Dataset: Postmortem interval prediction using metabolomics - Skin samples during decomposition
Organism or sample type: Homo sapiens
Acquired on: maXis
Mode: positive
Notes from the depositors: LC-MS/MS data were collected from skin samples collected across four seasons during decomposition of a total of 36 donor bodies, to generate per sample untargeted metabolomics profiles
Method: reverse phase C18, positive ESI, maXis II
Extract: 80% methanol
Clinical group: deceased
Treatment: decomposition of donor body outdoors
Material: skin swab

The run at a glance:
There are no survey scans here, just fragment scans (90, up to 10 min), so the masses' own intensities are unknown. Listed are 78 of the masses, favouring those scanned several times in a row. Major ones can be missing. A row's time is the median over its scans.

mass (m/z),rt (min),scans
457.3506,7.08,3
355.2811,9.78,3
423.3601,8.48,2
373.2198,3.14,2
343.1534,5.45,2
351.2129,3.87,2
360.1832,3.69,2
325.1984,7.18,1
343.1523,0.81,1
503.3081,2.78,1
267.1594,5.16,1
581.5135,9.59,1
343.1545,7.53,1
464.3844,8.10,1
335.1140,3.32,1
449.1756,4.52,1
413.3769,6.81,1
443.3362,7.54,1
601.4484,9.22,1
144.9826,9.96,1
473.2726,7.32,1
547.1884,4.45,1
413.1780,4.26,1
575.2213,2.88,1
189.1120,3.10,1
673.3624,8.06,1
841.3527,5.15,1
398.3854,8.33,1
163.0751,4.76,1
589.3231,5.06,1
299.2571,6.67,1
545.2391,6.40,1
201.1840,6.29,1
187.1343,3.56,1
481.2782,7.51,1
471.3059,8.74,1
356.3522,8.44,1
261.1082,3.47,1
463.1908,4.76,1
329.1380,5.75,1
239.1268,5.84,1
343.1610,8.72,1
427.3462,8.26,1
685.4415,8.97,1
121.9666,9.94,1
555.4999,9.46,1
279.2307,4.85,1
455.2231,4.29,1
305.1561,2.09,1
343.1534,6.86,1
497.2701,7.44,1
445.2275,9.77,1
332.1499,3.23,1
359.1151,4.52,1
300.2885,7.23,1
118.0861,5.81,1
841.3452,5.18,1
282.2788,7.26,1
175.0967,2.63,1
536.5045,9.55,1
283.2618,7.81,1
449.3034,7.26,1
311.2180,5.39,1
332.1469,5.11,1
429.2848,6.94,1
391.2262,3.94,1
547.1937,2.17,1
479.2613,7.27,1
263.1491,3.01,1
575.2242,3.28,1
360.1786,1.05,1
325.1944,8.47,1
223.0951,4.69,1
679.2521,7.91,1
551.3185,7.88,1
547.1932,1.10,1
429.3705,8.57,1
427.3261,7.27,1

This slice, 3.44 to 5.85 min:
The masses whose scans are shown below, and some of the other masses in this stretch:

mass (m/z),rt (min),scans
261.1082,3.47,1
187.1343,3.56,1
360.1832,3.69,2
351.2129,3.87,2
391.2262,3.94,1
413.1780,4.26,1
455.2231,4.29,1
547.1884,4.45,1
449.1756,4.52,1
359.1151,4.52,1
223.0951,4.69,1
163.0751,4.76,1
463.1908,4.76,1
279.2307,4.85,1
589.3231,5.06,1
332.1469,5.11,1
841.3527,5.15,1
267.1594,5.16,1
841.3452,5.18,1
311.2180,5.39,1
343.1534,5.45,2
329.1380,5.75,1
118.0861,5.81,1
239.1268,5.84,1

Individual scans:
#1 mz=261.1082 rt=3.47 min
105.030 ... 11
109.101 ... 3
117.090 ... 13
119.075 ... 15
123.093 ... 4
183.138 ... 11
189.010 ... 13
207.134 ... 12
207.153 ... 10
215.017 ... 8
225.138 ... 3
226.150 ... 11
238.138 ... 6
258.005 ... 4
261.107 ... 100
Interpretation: Composition C13H18NaO4+; not identified further. This ion alone may not settle the call.

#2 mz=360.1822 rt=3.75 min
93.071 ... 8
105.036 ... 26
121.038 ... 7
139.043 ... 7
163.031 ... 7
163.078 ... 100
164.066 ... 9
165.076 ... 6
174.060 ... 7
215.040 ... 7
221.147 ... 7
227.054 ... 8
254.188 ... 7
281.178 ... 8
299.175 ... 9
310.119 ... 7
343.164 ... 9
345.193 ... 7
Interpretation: Best ion formula, uncertain: C20H26NO5+. This scan alone may not settle the call. Much of the strong signal is not assigned to this ion.

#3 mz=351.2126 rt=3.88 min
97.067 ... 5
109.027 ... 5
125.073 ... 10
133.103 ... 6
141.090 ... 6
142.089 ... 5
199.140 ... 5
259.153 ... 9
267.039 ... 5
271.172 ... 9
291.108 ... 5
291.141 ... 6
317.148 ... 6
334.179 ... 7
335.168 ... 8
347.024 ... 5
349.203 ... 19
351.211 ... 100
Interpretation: Best ion formula, uncertain: C18H32NaO5+. This scan alone may not settle the call.

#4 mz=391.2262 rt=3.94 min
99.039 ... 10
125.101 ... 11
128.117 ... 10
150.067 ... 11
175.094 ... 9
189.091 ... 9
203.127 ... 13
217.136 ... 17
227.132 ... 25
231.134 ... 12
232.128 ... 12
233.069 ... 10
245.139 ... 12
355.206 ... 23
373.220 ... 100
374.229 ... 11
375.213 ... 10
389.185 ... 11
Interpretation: Mass differences fit H2O to 373.220, 2 H2O to 355.206. Small ions: 128.117 C6H14N3+.

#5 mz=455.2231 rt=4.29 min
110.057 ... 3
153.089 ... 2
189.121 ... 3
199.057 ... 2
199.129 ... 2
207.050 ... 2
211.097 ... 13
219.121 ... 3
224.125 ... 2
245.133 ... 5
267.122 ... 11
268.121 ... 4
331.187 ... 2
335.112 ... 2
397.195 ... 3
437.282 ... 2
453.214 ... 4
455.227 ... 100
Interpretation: Best ion formula, uncertain: C21H36NaO9+.
Fragment ions: 455.227 C21H36NaO9+ precursor; 245.133 C19H17+; 219.121 C10H19O5+; 211.097 C11H15O4+; 207.050 C7H11O7+; 199.129 C9H20NaO3+; 199.057 C7H12NaO5+; 153.089 C7H14NaO2+

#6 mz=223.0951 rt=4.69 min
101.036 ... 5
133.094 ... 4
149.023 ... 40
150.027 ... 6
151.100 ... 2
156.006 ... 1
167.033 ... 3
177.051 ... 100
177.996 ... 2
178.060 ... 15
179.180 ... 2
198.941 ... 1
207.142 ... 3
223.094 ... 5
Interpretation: Composition C12H15O4+; not identified further. This scan alone may not settle the call. Much of the strong signal is not assigned to this ion.

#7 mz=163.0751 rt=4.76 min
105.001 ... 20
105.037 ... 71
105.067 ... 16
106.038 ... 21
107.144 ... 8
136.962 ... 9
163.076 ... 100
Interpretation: Composition C10H11O2+; not identified further. This scan alone may not settle the call. Much of the strong signal is not assigned to this ion.

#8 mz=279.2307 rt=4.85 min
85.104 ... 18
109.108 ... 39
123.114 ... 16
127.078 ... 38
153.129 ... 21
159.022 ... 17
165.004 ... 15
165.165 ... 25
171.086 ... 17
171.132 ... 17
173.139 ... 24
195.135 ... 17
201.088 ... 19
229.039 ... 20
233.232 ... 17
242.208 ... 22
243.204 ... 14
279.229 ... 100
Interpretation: Composition C18H31O2+; not identified further. This scan alone may not settle the call. Much of the strong signal is not assigned to this ion.

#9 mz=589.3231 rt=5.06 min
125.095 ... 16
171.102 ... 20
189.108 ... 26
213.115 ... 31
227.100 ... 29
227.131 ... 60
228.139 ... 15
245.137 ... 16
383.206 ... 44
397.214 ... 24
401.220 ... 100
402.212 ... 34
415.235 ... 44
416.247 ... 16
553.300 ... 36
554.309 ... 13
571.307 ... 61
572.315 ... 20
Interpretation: Best ion formula, uncertain: C29H49O12+.
Fragment ions: 571.307 C29H47O11+ loss of H2O; 553.300 C29H45O10+ loss of 2 H2O; 415.235 C21H35O8+ loss of C8H14O4; 401.220 C20H33O8+ loss of C9H16O4; 383.206 C20H31O7+; 245.137 C12H21O5+; 213.115 C11H17O4+; 171.102 C9H15O3+; 125.095 C8H13O+

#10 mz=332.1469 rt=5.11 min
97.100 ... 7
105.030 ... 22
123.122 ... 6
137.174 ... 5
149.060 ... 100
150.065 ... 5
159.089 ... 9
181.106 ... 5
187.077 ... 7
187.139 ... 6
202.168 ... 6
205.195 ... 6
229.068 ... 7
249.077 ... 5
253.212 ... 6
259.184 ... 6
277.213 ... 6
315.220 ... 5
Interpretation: Best ion formula, uncertain: C18H22NO5+. This scan alone may not settle the call.
Fragment ions: 249.077 C13H13O5+ loss of C5H9N; 187.077 C12H11O2+ loss of C6H11NO3; 149.060 C9H9O2+ loss of C9H13NO3; 97.100 C7H13+

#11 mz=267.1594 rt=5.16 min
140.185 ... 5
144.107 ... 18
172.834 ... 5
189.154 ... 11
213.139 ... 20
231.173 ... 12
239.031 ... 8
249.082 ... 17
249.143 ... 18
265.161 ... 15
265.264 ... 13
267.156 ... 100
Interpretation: Best ion formula, uncertain: C15H23O4+. This scan alone may not settle the call. Much of the strong signal is not assigned to this ion.

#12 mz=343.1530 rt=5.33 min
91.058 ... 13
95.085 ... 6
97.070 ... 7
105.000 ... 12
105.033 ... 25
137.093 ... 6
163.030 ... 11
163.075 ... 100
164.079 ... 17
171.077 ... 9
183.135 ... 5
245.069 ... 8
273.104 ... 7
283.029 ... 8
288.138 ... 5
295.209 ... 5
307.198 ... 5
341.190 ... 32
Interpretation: [M+H]+ of C20H22O5; probably Di(propylene glycol) dibenzoate, CC(COCC(C)OC(=O)c1ccccc1)OC(=O)c1ccccc1 or a near isomer.
Candidates for C20H22O5 [M+H]+, with the chance of each: 0.47 Di(propylene glycol) dibenzoate, CC(COCC(C)OC(=O)c1ccccc1)OC(=O)c1ccccc1; 0.06 2-(2-benzoyloxypropoxy)propyl benzoate, CC(COC(=O)c1ccccc1)OCC(C)OC(=O)c1ccccc1; 0.05 3-(3-benzoyloxypropoxy)propyl benzoate, O=C(OCCCOCCCOC(=O)c1ccccc1)c1ccccc1; 0.42 other
Fragment ions: 163.075 C10H11O2+ loss of C10H12O3; 105.033 C7H5O+; 95.085 C7H11+

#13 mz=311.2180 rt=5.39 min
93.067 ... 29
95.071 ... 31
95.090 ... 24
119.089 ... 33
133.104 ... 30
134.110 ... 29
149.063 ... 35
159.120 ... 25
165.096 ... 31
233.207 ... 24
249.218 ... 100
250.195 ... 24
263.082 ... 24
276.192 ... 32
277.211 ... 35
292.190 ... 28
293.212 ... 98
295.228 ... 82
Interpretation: Best ion formula, uncertain: C18H31O4+. This scan alone may not settle the call. Much of the strong signal is not assigned to this ion.

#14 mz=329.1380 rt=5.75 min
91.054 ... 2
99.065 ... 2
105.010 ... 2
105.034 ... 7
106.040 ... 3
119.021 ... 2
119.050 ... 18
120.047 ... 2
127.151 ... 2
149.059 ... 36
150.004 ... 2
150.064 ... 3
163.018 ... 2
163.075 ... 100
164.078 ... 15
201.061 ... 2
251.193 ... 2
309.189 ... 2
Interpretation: [M+H]+ of C19H20O5; best candidate, uncertain: 2-(2-benzoyloxyethoxy)ethyl 4-methylbenzoate, Cc1ccc(C(=O)OCCOCCOC(=O)c2ccccc2)cc1. Likely class: Benzene and substituted derivatives.
Candidates for C19H20O5 [M+H]+, with the chance of each: 0.61 2-(2-benzoyloxyethoxy)ethyl 4-methylbenzoate, Cc1ccc(C(=O)OCCOCCOC(=O)c2ccccc2)cc1; 0.39 other
Fragment ions: 163.075 C10H11O2+ loss of C9H10O3; 149.059 C9H9O2+ loss of C10H12O3; 119.050 C8H7O+; 105.034 C7H5O+

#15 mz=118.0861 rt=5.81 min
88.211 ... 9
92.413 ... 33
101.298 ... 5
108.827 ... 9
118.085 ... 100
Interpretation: Best ion formula, uncertain: C5H12NO2+. May be an in-source fragment.

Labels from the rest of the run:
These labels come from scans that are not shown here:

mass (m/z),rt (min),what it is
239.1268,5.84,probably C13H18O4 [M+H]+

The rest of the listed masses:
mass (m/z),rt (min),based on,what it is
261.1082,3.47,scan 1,probably C13H18NaO4+
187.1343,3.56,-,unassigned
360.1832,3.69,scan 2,tentatively C20H26NO5+ (the spectrum may be mixed)
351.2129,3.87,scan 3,tentatively C18H32NaO5+
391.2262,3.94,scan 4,unassigned
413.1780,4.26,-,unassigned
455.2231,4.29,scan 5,tentatively C21H36NaO9+
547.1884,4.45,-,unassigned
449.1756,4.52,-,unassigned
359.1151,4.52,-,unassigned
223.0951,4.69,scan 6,probably C12H15O4+ (the spectrum may be mixed)
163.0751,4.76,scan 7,probably C10H11O2+ (the spectrum may be mixed)
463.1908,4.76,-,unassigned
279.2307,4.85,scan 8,probably C18H31O2+ (the spectrum may be mixed)
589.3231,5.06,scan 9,tentatively C29H49O12+
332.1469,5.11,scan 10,tentatively C18H22NO5+
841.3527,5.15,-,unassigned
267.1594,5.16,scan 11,tentatively C15H23O4+ (the spectrum may be mixed)
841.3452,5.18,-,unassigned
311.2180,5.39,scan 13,tentatively C18H31O4+ (the spectrum may be mixed)
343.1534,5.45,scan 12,"likely Di(propylene glycol) dibenzoate or an isomer, C20H22O5 [M+H]+, usually a lab contaminant"
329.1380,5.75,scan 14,"tentatively 2-(2-benzoyloxyethoxy)ethyl 4-methylbenzoate, C19H20O5 [M+H]+, usually a lab contaminant"
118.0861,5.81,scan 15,tentatively C5H12NO2+